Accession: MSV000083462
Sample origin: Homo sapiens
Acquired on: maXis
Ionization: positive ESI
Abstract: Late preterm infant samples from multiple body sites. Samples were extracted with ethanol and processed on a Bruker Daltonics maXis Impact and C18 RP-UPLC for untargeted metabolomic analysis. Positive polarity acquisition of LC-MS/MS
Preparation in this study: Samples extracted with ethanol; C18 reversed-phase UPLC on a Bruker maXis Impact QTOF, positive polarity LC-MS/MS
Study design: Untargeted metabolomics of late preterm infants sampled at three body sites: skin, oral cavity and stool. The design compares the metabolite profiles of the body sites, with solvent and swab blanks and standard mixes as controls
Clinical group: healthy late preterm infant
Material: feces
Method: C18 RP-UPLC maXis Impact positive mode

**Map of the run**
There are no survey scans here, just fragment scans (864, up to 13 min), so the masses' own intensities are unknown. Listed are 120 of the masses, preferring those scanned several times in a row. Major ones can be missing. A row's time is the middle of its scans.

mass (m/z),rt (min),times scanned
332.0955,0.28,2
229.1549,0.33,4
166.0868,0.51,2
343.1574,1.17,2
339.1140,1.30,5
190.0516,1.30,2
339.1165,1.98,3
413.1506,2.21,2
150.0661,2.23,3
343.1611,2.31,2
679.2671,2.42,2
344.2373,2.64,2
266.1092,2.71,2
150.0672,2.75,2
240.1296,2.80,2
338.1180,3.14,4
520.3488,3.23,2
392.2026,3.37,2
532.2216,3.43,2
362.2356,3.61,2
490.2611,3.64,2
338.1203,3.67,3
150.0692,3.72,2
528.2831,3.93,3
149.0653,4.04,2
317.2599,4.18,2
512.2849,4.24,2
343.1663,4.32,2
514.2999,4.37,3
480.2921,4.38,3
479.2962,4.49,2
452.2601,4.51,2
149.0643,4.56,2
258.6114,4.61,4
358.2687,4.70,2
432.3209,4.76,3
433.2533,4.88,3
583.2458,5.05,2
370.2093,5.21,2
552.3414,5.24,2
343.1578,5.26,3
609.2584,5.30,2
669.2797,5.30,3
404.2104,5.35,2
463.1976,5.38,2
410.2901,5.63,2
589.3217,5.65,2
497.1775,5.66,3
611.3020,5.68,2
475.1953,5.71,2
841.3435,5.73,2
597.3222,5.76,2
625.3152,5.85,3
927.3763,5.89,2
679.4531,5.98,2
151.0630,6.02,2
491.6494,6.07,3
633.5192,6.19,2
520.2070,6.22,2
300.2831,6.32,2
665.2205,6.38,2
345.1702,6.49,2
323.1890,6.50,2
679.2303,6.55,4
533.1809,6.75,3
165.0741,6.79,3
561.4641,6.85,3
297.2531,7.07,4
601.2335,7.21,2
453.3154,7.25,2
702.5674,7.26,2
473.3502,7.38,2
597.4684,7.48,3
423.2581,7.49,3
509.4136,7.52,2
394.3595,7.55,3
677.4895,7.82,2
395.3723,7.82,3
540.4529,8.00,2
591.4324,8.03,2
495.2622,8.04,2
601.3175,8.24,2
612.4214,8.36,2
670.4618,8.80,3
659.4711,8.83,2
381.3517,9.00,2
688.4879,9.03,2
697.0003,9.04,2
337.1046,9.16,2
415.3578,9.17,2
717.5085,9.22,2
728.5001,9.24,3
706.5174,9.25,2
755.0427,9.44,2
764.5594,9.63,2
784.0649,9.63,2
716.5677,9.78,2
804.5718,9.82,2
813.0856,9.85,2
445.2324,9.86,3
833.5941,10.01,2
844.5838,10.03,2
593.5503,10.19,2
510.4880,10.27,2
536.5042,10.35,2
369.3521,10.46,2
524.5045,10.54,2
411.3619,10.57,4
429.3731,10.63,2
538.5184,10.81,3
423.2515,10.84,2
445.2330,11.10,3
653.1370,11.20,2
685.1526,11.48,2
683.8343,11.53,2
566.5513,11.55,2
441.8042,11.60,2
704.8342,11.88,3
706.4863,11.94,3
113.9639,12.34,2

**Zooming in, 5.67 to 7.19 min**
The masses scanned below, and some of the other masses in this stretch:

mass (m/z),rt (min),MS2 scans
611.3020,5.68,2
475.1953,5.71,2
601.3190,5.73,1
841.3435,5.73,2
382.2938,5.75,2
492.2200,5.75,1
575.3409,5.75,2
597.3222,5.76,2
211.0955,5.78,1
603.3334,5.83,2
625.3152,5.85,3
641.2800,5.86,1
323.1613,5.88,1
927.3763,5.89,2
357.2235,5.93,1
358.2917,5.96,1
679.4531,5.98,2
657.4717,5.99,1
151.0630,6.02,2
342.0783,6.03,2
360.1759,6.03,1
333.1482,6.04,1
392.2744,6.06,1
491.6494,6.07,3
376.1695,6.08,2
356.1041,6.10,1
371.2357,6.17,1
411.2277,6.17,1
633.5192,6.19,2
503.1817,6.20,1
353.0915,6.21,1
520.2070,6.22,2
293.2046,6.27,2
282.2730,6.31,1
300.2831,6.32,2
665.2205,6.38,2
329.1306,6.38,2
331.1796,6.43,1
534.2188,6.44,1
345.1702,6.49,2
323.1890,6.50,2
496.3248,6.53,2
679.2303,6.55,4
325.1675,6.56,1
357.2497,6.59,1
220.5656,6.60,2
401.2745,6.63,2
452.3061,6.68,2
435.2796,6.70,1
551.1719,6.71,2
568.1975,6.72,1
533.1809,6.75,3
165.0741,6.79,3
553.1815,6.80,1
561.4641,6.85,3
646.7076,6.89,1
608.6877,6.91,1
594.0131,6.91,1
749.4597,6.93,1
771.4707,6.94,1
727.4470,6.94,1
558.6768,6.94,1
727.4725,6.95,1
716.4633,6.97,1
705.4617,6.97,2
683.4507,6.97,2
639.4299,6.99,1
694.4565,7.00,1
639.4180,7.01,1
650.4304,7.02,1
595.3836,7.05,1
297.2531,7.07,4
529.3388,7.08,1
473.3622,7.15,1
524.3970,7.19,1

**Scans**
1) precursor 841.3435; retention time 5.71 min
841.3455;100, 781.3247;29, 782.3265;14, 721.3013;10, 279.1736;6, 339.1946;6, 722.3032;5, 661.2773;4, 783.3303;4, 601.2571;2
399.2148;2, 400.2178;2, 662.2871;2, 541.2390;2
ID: Neutral losses: C2H4O2 to 781.3247, C6H12O6 to 661.2773. No formula scored well. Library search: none.

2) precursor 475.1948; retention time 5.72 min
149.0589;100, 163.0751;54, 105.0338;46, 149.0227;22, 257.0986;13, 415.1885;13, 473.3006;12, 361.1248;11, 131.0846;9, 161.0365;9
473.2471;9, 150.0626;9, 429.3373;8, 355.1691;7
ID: Likely formula C25H30O9 ([M+H]+, ion C25H31O9+). (p = 0.86). Likely class: Benzene and substituted derivatives. Another ion of the same compound would help confirm this.
Fragment ions:
- 105.0338 C7H5O+
- 131.0846 C10H11+
- 149.0227 C8H5O3+
- 149.0589 C9H9O2+
- 163.0751 C10H11O2+
- 257.0986 C19H13O+
- 361.1248 C19H21O7+

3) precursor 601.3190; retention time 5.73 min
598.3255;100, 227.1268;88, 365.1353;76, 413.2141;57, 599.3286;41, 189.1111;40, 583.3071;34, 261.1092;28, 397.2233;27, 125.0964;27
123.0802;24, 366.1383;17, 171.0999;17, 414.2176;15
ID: Likely formula C30H48O12 ([M+H]+, ion C30H49O12+). This scan alone may not settle the call. (p = 0.84).
Fragment ions:
- 123.0802 C8H11O+
- 125.0964 C8H13O+
- 171.0999 C9H15O3+
- 189.1111 C9H17O4+
- 227.1268 C12H19O4+
- 397.2233 C21H33O7+
- 413.2141 C21H33O8+
- 583.3071 C30H47O11+ (H2O lost)

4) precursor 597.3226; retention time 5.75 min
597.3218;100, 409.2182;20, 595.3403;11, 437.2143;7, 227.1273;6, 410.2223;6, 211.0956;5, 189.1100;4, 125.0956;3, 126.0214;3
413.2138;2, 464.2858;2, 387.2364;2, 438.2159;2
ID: Best ion formula, uncertain: C29H50NaO11+.
Fragment ions:
- 437.2143 C21H34NaO8+
- 597.3218 C29H50NaO11+ precursor

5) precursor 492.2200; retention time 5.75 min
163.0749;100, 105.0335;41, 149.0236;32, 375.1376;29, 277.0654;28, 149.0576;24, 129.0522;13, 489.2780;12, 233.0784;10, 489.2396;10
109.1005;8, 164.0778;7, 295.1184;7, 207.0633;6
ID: Appears at about the same time as scan 2, and together they fit one molecule, C25H30O9, as [M+H]+ there and [M+NH4]+ here. The ion is then C25H34NO9+.
Fragment ions:
- 105.0335 C7H5O+
- 109.1005 C8H13+
- 149.0236 C8H5O3+
- 163.0749 C10H11O2+
- 207.0633 C11H11O4+
- 233.0784 C13H13O4+
- 295.1184 C15H19O6+

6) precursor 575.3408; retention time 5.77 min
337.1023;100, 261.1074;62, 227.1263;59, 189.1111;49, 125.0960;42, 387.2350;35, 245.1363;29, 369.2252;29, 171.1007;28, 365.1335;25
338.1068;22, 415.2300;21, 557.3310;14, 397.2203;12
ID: Best ion formula, uncertain: C29H51O11+. (p = 0.72).
Fragment ions:
- 125.0960 C8H13O+
- 171.1007 C9H15O3+
- 189.1111 C9H17O4+
- 227.1263 C12H19O4+
- 245.1363 C12H21O5+
- 369.2252 C20H33O6+
- 387.2350 C20H35O7+
- 397.2203 C21H33O7+
- 415.2300 C21H35O8+
- 557.3310 C29H49O10+ (H2O lost)

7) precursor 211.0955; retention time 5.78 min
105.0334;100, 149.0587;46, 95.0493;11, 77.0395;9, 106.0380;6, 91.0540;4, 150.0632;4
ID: Likely 2-(2-Hydroxyethoxy)ethyl benzoate, O=C(OCCOCCO)c1ccccc1 (C11H14O4, [M+H]+). (p = 0.75). Likely class: Benzene and substituted derivatives.
Ranked candidates for C11H14O4 [M+H]+:
- 2-(2-Hydroxyethoxy)ethyl benzoate, O=C(OCCOCCO)c1ccccc1: 0.75
- other: 0.25
Fragment ions:
- 77.0395 C6H5+ phenyl
- 95.0493 C6H7O+
- 105.0334 C7H5O+ benzoyl
- 149.0587 C9H9O2+ (piece *CCOC(=O)c1ccccc1)

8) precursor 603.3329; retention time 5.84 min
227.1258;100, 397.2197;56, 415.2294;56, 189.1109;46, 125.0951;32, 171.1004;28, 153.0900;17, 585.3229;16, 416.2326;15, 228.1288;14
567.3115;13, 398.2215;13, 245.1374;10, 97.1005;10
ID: Best ion formula, uncertain: C30H51O12+. Another ion of the same compound would help confirm this. (p = 0.89).
Fragment ions:
- 97.1005 C7H13+
- 125.0951 C8H13O+
- 153.0900 C9H13O2+
- 171.1004 C9H15O3+
- 189.1109 C9H17O4+
- 227.1258 C12H19O4+
- 245.1374 C12H21O5+
- 397.2197 C21H33O7+
- 415.2294 C21H35O8+
- 567.3115 C30H47O10+ (2 H2O lost)
- 585.3229 C30H49O11+ (H2O lost)

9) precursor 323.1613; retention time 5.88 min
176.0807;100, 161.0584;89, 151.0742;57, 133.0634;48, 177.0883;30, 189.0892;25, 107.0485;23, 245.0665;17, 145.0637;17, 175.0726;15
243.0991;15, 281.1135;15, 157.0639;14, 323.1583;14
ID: Best ion formula, uncertain: C21H23O3+. This scan alone may not settle the call. (p = 0.83).
Fragment ions:
- 107.0485 C7H7O+
- 133.0634 C9H9O+
- 145.0637 C10H9O+
- 151.0742 C9H11O2+
- 157.0639 C11H9O+
- 161.0584 C10H9O2+
- 189.0892 C12H13O2+
- 243.0991 C15H15O3+ (C6H8 lost)

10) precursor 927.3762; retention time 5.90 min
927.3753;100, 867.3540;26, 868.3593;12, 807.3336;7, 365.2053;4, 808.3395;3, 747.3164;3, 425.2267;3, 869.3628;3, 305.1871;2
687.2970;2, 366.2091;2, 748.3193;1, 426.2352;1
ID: Neutral losses: C2H4O2 to 867.3540, C6H12O6 to 747.3164. No formula scored well. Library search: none.

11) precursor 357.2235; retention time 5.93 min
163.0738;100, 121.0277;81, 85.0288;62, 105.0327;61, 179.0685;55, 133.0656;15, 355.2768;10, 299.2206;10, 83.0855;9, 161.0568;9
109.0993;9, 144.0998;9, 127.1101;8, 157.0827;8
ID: Small ions: 83.0855 C6H11+. No formula scored well. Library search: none.

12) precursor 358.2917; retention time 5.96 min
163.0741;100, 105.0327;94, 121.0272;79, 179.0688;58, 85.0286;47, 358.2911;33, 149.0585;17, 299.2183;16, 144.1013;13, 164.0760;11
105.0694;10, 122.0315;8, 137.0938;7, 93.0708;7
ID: Composition C20H40NO4+; not identified further. This scan alone may not settle the call. (p = 0.94).
Fragment ions:
- 85.0286 C4H5O2+
- 93.0708 C7H9+
- 105.0327 C7H5O+
- 105.0694 C8H9+
- 121.0272 C7H5O2+
- 144.1013 C7H14NO2+
- 149.0585 C9H9O2+
- 163.0741 C10H11O2+

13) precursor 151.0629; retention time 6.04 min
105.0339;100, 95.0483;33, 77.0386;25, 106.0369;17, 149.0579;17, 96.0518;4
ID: Likely formula C6H6N4O ([M+H]+, ion C6H7N4O+). This scan alone may not settle the call. (p = 0.81)

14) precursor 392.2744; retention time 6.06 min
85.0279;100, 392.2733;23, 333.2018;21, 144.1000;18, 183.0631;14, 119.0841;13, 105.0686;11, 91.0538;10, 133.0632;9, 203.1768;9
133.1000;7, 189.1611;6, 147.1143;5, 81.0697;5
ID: Best ion formula, uncertain: C21H39NNaO4+. Another ion of the same compound would help confirm this. (p = 0.66).
Fragment ions:
- 81.0697 C6H9+
- 91.0538 C7H7+
- 183.0631 C7H12NaO4+
- 333.2018 C18H30NaO4+ (C3H9N lost)
- 392.2733 C21H39NNaO4+ precursor

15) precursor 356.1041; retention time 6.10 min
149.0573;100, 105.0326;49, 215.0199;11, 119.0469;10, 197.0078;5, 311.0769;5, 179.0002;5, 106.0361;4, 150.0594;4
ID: Ranked ion formulas (unconfirmed): C15H19FN3O4S+, score 0.46. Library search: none.

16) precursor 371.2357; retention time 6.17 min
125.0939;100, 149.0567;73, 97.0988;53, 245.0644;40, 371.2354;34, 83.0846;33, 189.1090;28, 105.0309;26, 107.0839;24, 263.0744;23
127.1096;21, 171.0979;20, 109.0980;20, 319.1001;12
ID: Small ions: 83.0846 C6H11+. No formula scored well. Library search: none.

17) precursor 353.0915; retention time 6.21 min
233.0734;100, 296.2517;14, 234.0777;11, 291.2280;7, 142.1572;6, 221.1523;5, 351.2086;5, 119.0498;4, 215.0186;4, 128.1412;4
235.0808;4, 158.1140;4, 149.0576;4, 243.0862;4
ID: Ranked ion formulas (unconfirmed): C14H17N4O5S+, score 0.19. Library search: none.

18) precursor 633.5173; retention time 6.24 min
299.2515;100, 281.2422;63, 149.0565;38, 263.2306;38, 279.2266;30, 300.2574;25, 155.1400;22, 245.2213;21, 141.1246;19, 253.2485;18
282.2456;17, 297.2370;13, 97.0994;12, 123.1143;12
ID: Small ions: 97.0994 C7H13+. No formula scored well. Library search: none.

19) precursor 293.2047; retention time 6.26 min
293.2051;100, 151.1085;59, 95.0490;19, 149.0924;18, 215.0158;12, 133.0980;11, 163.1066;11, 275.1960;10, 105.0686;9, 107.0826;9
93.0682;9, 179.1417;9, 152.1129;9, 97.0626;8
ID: Neutral losses: H2O to 275.1960. Ranked ion formulas (unconfirmed): C13H29N2O5+, score 0.53. The first would be C13H28N2O5 as [M+H]+. Under C13H29N2O5+: assigned product ions: 275.1960 C13H27N2O4+, 179.1417 C12H19O+, 163.1066 C6H15N2O3+, 151.1085 C5H15N2O3+, 149.0924 C5H13N2O3+, 133.0980 C5H13N2O2+, 107.0826 C3H11N2O2+, 105.0686 C8H9+, 95.0490 C6H7O+, 93.0682 C7H9+. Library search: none.

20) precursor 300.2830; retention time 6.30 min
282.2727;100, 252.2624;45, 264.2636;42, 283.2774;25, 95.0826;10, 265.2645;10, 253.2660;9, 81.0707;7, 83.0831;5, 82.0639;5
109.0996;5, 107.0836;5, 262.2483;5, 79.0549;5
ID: Neutral losses: H2O to 282.2727, 2 H2O to 264.2636. Small ions: 81.0707 C6H9+. No formula scored well. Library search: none.

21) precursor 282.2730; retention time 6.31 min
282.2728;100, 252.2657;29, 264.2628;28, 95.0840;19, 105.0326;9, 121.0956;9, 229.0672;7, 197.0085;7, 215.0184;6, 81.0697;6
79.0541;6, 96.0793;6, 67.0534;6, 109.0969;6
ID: Neutral losses: H2O to 264.2628. No formula scored well. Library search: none.

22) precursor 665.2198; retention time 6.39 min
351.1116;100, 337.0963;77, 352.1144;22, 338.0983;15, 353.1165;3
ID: Ranked ion formulas (unconfirmed): C33H38NaO13+, score 0.10. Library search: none.

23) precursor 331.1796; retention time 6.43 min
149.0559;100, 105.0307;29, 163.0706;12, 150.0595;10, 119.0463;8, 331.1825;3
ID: Ranked ion formulas (unconfirmed): C15H28N2O4P+, score 0.11. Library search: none.

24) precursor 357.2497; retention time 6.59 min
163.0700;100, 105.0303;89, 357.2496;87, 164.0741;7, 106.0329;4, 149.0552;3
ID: Ranked ion formulas (unconfirmed): C17H33N4O4+, score 0.14. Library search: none.

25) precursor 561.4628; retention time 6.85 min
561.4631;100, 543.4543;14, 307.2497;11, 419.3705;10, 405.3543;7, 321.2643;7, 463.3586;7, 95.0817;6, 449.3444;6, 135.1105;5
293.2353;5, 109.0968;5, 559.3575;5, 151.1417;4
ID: Neutral losses: H2O to 543.4543. No formula scored well. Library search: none.

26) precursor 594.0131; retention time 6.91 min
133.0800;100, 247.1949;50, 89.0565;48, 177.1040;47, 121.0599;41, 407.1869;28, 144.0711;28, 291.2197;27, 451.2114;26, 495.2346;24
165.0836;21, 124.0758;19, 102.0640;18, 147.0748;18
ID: Small ions: 147.0748 C5H11N2O3+. No formula scored well. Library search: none.

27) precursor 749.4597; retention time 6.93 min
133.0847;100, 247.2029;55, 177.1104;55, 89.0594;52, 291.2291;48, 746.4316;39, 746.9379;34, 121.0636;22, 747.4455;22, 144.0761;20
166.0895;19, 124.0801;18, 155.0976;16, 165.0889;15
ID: Small ions: 89.0594 C4H9O2+. No formula scored well. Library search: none.

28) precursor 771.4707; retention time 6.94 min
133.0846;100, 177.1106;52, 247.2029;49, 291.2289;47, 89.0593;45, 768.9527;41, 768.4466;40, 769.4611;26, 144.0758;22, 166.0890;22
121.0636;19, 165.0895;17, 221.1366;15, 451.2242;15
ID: Small ions: 89.0593 C4H9O2+. No formula scored well. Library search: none.

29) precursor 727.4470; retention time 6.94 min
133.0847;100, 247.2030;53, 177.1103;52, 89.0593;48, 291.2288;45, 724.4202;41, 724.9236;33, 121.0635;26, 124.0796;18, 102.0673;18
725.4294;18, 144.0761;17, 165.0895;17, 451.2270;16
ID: Small ions: 89.0593 C4H9O2+. No formula scored well. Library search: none.

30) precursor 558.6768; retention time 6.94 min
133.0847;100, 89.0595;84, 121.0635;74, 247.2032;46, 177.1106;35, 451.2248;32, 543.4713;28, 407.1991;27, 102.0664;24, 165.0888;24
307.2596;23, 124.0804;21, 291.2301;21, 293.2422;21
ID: Small ions: 89.0595 C4H9O2+. No formula scored well. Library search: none.

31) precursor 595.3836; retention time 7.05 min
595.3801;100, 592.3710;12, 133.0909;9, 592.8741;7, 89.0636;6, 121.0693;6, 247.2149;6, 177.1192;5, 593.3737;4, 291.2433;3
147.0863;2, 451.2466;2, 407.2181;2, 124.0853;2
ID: Best ion formula, uncertain: C31H56NaO9+. This scan alone may not settle the call.

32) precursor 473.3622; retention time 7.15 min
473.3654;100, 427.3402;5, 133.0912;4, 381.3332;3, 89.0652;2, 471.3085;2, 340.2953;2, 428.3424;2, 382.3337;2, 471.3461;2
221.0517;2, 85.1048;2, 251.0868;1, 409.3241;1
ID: Best ion formula, uncertain: C30H49O4+. This scan alone may not settle the call.

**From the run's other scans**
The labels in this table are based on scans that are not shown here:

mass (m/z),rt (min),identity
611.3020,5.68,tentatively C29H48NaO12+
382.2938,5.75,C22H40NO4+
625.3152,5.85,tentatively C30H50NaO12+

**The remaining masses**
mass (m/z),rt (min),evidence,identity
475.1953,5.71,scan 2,probably C25H30O9 [M+H]+
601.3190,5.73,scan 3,probably C30H48O12 [M+H]+
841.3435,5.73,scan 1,unassigned
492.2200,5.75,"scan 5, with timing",probably [M+NH4]+ of the molecule that gives 475.1953 (C25H30O9)
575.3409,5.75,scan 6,tentatively C29H51O11+
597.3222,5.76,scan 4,tentatively C29H50NaO11+
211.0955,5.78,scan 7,"likely 2-(2-Hydroxyethoxy)ethyl benzoate, C11H14O4 [M+H]+, usually a lab contaminant"
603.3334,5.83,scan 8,tentatively C30H51O12+
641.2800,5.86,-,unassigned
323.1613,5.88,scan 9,tentatively C21H23O3+
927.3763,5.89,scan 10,unassigned
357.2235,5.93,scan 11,unassigned
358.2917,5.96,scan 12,probably C20H40NO4+
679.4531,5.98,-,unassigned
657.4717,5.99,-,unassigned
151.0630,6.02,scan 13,probably C6H6N4O [M+H]+
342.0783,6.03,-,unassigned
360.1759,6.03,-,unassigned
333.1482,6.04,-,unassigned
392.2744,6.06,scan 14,tentatively C21H39NNaO4+
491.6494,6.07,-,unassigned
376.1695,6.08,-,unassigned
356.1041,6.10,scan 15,unassigned
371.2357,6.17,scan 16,unassigned
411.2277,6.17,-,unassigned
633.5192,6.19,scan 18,unassigned
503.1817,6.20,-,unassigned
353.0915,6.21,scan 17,unassigned
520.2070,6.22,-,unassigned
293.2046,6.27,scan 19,unassigned
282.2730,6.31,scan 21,unassigned
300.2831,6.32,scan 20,unassigned
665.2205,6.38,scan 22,unassigned
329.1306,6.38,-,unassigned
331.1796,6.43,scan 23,unassigned
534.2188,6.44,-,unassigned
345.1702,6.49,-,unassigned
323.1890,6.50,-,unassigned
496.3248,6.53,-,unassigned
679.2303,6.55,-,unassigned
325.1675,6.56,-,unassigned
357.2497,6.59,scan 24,unassigned
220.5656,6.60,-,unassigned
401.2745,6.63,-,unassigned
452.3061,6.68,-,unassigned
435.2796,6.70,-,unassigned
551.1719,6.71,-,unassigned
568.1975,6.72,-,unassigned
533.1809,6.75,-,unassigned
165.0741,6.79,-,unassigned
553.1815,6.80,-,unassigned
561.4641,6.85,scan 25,unassigned
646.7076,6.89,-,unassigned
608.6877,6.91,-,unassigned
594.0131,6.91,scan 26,unassigned
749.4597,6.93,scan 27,unassigned
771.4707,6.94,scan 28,unassigned
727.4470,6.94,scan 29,unassigned
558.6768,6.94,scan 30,unassigned
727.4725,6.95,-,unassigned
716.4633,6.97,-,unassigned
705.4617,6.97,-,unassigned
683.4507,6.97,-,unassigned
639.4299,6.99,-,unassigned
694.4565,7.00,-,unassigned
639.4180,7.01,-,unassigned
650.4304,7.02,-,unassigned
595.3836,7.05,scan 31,tentatively C31H56NaO9+
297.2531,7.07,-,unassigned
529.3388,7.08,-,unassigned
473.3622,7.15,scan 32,tentatively C30H49O4+
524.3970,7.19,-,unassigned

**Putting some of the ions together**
- At 5.71 min, 2 masses probably come from one molecule, C25H30O9: 475.1953 [M+H]+ and 492.2200 [M+NH4]+.